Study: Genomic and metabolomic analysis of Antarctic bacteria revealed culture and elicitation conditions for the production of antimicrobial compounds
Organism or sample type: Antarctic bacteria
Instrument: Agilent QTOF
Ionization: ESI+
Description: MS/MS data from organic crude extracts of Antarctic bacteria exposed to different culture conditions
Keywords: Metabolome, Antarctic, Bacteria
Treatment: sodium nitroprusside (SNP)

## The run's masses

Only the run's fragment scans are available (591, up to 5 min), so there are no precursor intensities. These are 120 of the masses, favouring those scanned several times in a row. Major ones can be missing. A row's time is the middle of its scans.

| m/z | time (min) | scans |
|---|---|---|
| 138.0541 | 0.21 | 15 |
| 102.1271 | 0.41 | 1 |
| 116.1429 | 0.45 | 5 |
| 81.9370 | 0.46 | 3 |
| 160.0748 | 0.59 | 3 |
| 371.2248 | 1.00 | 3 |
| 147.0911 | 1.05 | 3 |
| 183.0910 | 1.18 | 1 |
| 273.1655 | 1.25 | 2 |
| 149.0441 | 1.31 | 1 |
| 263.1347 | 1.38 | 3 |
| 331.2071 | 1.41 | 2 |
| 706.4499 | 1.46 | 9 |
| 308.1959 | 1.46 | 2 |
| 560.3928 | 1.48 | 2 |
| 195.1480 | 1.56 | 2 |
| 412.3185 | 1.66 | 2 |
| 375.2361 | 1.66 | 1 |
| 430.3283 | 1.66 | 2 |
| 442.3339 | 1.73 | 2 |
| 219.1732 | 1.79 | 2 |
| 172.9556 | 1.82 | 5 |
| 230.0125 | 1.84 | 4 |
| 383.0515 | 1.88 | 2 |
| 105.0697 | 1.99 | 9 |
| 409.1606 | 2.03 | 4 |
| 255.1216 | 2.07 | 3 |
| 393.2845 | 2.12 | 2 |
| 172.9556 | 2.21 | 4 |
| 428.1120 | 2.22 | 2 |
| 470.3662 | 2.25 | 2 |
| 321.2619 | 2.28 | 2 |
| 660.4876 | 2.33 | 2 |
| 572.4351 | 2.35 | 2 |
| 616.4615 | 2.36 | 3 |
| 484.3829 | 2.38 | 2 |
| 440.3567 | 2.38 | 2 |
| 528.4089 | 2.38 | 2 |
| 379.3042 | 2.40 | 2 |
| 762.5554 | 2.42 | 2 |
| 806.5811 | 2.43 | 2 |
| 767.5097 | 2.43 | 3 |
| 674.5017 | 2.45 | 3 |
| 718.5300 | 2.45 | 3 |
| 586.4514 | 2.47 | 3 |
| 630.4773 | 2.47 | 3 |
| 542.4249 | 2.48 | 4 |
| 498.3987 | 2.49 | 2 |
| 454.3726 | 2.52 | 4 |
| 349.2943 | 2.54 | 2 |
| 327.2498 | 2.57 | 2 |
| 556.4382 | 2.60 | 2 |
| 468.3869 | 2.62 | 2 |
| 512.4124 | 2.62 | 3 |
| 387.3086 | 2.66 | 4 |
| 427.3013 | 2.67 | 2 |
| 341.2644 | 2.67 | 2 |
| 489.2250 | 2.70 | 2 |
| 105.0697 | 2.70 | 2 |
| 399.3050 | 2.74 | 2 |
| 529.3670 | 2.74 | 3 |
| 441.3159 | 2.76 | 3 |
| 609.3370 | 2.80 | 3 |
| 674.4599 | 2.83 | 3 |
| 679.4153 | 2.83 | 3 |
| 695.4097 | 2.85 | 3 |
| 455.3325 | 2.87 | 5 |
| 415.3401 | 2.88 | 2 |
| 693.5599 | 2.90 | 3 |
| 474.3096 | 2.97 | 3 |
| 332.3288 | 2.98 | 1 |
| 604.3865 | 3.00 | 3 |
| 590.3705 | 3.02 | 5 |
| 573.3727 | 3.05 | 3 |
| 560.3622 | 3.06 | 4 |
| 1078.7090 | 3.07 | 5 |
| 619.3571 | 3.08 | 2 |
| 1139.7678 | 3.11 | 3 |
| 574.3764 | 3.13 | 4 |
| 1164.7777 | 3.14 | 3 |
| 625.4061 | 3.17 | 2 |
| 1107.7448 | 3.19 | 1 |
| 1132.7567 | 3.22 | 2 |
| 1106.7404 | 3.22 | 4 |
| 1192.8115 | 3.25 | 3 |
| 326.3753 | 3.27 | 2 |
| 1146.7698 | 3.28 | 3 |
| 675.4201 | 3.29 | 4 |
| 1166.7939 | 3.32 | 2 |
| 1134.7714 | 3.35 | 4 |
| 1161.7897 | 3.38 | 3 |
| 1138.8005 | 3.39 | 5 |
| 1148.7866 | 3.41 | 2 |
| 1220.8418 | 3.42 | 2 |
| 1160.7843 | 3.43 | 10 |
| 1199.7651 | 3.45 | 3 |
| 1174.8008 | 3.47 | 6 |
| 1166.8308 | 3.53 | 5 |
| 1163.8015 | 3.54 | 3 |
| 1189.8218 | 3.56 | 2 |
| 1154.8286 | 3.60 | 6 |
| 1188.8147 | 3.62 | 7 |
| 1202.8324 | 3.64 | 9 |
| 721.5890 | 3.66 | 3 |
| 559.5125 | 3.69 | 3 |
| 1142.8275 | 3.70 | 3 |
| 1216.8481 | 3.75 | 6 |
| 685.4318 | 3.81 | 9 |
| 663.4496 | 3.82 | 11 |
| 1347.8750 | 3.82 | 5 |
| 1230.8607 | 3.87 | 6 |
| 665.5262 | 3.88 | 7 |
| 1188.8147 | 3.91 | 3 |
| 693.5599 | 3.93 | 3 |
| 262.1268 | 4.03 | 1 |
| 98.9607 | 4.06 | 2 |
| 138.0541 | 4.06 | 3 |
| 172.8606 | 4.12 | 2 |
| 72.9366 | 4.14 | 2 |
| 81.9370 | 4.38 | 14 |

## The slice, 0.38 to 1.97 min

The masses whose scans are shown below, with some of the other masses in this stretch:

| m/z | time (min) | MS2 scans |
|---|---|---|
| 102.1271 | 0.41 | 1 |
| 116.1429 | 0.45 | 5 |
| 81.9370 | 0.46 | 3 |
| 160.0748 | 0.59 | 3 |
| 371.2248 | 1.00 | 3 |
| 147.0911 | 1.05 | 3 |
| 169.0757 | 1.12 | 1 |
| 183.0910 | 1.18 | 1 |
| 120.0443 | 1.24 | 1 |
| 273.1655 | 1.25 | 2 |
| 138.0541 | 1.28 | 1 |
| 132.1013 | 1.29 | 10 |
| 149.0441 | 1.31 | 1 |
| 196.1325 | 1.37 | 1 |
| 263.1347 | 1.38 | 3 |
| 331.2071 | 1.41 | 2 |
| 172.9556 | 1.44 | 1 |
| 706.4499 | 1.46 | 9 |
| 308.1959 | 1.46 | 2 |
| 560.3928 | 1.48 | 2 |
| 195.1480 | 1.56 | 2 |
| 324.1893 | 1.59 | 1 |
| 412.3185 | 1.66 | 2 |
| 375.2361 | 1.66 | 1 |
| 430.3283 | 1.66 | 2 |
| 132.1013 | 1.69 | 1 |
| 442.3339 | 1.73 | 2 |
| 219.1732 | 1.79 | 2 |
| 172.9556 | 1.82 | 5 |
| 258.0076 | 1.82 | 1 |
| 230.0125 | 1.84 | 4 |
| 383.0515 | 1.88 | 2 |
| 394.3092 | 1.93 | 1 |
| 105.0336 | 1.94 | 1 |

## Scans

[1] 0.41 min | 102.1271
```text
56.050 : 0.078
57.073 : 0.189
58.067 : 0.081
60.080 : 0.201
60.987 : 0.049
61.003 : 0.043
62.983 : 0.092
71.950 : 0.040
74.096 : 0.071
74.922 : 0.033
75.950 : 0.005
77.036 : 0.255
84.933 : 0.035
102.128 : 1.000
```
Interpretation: The ion is C6H16N+.

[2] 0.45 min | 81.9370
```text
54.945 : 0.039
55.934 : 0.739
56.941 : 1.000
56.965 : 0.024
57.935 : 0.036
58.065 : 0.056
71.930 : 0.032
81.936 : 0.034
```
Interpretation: Likely inorganic or metal-containing ion. (p = 0.80)

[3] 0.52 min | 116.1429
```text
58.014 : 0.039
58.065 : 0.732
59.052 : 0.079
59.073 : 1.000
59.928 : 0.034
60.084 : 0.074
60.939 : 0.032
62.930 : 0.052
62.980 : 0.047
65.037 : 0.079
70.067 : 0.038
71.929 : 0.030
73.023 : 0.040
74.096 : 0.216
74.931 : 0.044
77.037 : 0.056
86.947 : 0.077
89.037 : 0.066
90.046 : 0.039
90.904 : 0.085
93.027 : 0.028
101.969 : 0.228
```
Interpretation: The ion is C7H18N+. (p = 0.98). Class: Organonitrogen compounds. A better scan would help confirm this.
Annotated peaks:
  74.096: C4H12N+
  58.065: C3H8N+

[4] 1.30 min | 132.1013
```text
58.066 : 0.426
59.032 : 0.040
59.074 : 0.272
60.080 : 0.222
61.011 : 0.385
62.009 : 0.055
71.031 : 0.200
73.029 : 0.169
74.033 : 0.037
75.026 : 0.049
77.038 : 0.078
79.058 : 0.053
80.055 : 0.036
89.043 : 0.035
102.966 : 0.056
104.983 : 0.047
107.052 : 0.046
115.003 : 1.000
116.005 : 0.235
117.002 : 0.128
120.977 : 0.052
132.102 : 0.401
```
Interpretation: Tentative composition C6H14NO2+. A better scan would help confirm this. Much of the strong signal is not assigned to this ion.

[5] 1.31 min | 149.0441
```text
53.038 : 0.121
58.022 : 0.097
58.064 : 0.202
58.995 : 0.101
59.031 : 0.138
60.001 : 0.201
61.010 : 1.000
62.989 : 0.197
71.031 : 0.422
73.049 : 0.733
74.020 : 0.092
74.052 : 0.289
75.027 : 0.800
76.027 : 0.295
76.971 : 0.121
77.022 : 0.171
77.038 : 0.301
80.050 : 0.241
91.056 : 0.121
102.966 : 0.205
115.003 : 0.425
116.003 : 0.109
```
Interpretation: Possibly a dimer of the ion at 75.027. Small ions: 80.050 C5H6N+, 77.022 C2H5O3+. No confident formula. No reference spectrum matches.

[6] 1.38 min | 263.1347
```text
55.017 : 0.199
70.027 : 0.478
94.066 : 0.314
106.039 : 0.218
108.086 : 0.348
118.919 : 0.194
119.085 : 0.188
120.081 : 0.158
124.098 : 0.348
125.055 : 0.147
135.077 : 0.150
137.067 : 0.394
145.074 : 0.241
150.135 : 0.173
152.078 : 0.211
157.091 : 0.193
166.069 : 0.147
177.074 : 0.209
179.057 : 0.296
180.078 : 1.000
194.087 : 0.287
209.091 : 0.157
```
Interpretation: Small ions: 120.081 C8H10N+, 94.066 C6H8N+, 70.027 C3H4NO+, 55.017 C3H3O+. Often a marker: 120.081 (phenylalanine immonium); isomers are possible. No confident formula. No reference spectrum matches.

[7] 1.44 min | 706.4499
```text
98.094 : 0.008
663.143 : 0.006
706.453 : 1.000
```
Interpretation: Tentative composition C39H64NO10+. A better scan would help confirm this. (p = 0.69).
Annotated peaks:
  706.453: C39H64NO10+ precursor
  98.094: C6H12N+
Structure candidates for C39H63NO10 [M+H]+, most likely first:
  beta-Chaconine, CC1CCC2C(C)C3C(CC4C5CC=C6CC(OC7OC(CO)C(O)C(O)C7OC7OC(C)C(O)C(O)C7O)CCC6(C)C5CCC43C)N2C1, p=26%
  beta2-Chaconine, CC1CCC2C(C)C3C(CC4C5CC=C6CC(OC7OC(CO)C(OC8OC(C)C(O)C(O)C8O)C(O)C7O)CCC6(C)C5CCC43C)N2C1, p=9%
  none of these, p=65%

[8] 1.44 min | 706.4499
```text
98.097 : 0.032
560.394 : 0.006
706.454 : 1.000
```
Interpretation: Tentative composition C39H64NO10+. (p = 0.53). Class: Steroids and steroid derivatives.
Annotated peaks:
  706.454: C39H64NO10+ precursor
  560.394: C33H54NO6+
  98.097: C6H12N+
Structure candidates for C39H63NO10 [M+H]+, most likely first:
  beta-Chaconine, CC1CCC2C(C)C3C(CC4C5CC=C6CC(OC7OC(CO)C(O)C(O)C7OC7OC(C)C(O)C(O)C7O)CCC6(C)C5CCC43C)N2C1, p=22%
  beta2-Chaconine, CC1CCC2C(C)C3C(CC4C5CC=C6CC(OC7OC(CO)C(OC8OC(C)C(O)C(O)C8O)C(O)C7O)CCC6(C)C5CCC43C)N2C1, p=10%
  CC1CCC(C(C)C2(C)CCC3C2=CCC2C3CC=C3CC(OC4OC(CO)C(O)C(O)C4OC4OC(C)C(O)C(O)C4O)CCC32C)NC1, p=4%
  none of these, p=64%

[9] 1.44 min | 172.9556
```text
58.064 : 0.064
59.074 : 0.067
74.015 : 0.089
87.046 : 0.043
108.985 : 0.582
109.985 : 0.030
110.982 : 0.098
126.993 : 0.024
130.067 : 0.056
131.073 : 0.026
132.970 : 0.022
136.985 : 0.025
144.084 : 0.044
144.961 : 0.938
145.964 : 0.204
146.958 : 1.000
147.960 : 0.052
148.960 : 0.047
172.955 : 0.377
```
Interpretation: Likely inorganic or metal-containing ion. (p = 0.80)

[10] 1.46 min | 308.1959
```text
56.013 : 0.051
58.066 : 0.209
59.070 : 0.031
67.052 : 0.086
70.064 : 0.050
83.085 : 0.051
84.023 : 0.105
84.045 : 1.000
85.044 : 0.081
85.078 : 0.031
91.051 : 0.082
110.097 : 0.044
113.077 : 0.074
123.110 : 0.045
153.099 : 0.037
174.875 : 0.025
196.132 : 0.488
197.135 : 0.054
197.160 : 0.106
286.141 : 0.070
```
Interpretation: Tentative composition C16H26N3O3+. (p = 0.70).
Annotated peaks:
  196.132: C11H18NO2+
  110.097: C7H12N+
  91.051: C2H7N2O2+
  84.045: C4H6NO+
  83.085: C6H11+
  70.064: C4H8N+
  58.066: C3H8N+
  56.013: C2H2NO+

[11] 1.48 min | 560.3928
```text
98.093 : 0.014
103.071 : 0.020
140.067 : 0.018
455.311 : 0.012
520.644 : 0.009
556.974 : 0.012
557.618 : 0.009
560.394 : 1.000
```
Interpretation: The ion is C33H54NO6+. A better scan would help confirm this.

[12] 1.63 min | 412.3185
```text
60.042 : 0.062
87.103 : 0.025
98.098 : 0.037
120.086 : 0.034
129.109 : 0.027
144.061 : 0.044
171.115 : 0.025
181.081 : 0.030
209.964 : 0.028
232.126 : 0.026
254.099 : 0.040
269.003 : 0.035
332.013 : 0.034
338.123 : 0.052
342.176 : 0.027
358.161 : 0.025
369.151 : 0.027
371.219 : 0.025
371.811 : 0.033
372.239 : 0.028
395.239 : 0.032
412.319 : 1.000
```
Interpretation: Tentative composition C27H42NO2+. A better scan would help confirm this.

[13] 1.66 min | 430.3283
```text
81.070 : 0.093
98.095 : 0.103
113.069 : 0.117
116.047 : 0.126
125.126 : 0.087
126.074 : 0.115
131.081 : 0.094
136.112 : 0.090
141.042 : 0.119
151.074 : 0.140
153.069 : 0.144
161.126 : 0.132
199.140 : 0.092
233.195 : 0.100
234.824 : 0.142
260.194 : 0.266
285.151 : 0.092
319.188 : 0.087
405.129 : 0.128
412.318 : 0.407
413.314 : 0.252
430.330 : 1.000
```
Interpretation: Tentative composition C27H44NO3+. A better scan would help confirm this.

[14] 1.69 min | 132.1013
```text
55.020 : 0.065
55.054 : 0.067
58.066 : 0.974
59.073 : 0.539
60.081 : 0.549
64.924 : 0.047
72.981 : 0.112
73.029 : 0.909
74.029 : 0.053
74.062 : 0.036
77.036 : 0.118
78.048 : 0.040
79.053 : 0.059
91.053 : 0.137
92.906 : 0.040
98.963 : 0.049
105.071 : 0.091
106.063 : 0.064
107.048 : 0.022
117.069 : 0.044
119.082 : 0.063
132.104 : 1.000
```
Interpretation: Precursor loses C3H9N to 73.029. Candidate ion formulas, none certain: C6H14NO2+, score 0.57. Under C6H14NO2+: fragments: 79.053 C6H7+, 73.029 C3H5O2+, 60.081 C3H10N+, 58.066 C3H8N+, 55.054 C4H7+. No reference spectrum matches.

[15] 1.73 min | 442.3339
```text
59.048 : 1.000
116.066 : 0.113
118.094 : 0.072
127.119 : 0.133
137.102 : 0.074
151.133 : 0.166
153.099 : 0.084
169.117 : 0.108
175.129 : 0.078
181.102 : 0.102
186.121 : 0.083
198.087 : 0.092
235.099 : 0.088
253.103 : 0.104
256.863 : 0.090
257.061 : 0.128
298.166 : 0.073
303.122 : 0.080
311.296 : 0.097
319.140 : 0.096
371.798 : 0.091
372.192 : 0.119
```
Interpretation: [M+NH4]+ of C21H44O8; a weak lead is PPG (7), CC(O)COC(C)COC(C)COC(C)COC(C)COC(C)COC(C)CO or something close to it. (p = 0.52). Class: Organooxygen compounds. A better scan would help confirm this.
Annotated peaks:
  311.296: C20H39O2+
  181.102: C14H13+
  59.048: C3H7O+
Structure candidates for C21H44O8 [M+NH4]+, most likely first:
  PPG (7), CC(O)COC(C)COC(C)COC(C)COC(C)COC(C)COC(C)CO, p=19%
  OCCCOCCCOCCCOCCCOCCCOCCCOCCCO, p=8%
  CC(O)COCC(C)OCC(C)OCC(C)OCC(C)OCC(C)OCC(C)O, p=4%
  none of these, p=69%

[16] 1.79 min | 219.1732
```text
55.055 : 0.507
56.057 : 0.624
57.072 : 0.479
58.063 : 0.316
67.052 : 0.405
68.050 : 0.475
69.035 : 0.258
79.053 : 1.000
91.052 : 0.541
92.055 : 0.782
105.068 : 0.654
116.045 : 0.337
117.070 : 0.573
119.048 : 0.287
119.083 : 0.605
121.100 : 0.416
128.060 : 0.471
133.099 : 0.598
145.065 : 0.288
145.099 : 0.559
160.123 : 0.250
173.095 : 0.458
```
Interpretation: The ion is C15H23O+. Much of the strong signal is not assigned to this ion.

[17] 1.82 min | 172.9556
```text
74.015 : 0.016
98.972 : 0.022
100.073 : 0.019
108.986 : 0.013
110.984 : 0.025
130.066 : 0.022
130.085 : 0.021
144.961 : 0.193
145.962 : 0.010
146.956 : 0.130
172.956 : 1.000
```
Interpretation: Tentative composition C7H3Cl2O+. May be an in-source fragment.

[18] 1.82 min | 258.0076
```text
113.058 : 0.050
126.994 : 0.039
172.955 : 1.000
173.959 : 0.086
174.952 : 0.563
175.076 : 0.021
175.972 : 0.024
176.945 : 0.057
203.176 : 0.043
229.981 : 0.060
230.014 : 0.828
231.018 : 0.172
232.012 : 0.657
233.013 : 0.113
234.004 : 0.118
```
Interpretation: Tentative composition C11H10Cl2NO2+. (p = 0.81).
Annotated peaks:
  230.014: C10H10Cl2NO+
  172.955: C7H3Cl2O+
Structure candidates for C11H11Cl2NO3 [M+H-H2O]+, most likely first:
  2-[(3,5-dichlorobenzoyl)amino]-2-methylpropanoic acid, CC(C)(NC(=O)c1cc(Cl)cc(Cl)c1)C(=O)O, p=8%
  2-[(2,5-dichlorobenzoyl)amino]-2-methylpropanoic acid, CC(C)(NC(=O)c1cc(Cl)ccc1Cl)C(=O)O, p=5%
  2-[(2,3-dichlorobenzoyl)amino]-2-methylpropanoic acid, CC(C)(NC(=O)c1cccc(Cl)c1Cl)C(=O)O, p=4%
  2-[(2,6-dichlorobenzoyl)amino]-2-methylpropanoic acid, CC(C)(NC(=O)c1c(Cl)cccc1Cl)C(=O)O, p=4%
  none of these, p=79%

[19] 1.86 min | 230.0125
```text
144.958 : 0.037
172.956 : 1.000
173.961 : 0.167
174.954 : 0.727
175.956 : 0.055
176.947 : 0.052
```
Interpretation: Tentative composition C10H10Cl2NO+. (p = 0.88). Class: Benzene and substituted derivatives.
Annotated peaks:
  172.956: C7H3Cl2O+

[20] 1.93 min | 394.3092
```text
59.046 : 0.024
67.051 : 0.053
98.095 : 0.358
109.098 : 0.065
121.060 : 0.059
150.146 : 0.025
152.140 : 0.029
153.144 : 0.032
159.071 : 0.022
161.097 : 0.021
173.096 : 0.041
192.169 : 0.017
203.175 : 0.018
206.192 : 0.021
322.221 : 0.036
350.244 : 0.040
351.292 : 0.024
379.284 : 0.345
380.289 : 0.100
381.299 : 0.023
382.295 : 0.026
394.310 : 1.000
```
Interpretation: Tentative composition C27H40NO+. A better scan would help confirm this. (p = 0.82).
Annotated peaks:
  394.310: C27H40NO+ precursor
  350.244: C24H32NO+
  173.096: C12H13O+
  161.097: C11H13O+
  98.095: C6H12N+
Structure candidates for C27H39NO [M+H]+, most likely first:
  CC1CCC2C(C)C3C(CC4C5CCC6=CC(=O)C=CC6(C)C5CCC43C)N2C1 (in silico), p=11%
  none of these, p=89%

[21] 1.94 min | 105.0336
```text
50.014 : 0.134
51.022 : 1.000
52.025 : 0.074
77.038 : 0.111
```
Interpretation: Tentative composition C7H5O+. (p = 0.85).
Annotated peaks:
  77.038: C6H5+
  51.022: C4H3+
Structure candidates for C7H4O [M+H]+, most likely first:
  bicyclo[4.1.0]hepta-1,3,5-trien-7-one, O=c1c2ccccc12, p=15%
  C#CC=CC#CC=O (in silico), p=6%
  bicyclo[2.2.0]hexa-1(4),2,5-triene-2-carbaldehyde, O=Cc1cc2ccc1=2, p=3%
  none of these, p=76%

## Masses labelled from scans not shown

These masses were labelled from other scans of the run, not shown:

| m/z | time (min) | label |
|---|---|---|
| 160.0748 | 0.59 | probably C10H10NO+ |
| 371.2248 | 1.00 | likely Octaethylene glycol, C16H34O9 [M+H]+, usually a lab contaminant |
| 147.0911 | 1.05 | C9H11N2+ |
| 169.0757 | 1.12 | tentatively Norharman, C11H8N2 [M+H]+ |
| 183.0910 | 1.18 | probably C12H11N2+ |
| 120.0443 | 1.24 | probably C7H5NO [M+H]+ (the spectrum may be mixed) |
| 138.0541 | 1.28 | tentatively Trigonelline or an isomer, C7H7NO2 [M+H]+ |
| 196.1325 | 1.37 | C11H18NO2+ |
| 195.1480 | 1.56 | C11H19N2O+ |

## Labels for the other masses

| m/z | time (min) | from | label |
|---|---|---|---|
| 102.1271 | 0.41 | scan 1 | probably C6H16N+ |
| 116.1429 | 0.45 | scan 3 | probably C7H18N+ |
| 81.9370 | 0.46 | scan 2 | probably an inorganic or metal-containing ion |
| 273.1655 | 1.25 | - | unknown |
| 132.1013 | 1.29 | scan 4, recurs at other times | tentatively C6H14NO2+ (the spectrum may be mixed) (perhaps background, or a peak's tail) |
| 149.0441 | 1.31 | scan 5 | unknown |
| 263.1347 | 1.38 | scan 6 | unknown |
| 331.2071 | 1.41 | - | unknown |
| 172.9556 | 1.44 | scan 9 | probably an inorganic or metal-containing ion |
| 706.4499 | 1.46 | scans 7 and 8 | tentatively C39H64NO10+ |
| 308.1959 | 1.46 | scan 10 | tentatively C16H26N3O3+ |
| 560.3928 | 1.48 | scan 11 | probably C33H54NO6+ |
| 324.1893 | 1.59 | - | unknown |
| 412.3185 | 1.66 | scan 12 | tentatively C27H42NO2+ |
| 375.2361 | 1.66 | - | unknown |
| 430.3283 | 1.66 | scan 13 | tentatively C27H44NO3+ |
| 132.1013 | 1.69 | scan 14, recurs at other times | unknown (perhaps background, or a peak's tail) |
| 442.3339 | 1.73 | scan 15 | tentatively PPG (7) or an isomer, C21H44O8 [M+NH4]+, usually a lab contaminant |
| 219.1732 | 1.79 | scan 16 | probably C15H23O+ (the spectrum may be mixed) |
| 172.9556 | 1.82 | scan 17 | tentatively C7H3Cl2O+ |
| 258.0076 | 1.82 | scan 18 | tentatively C11H10Cl2NO2+ |
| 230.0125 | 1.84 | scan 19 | tentatively C10H10Cl2NO+ |
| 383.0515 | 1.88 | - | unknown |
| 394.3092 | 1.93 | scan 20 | tentatively C27H40NO+ |
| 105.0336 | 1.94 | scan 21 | tentatively C7H5O+ |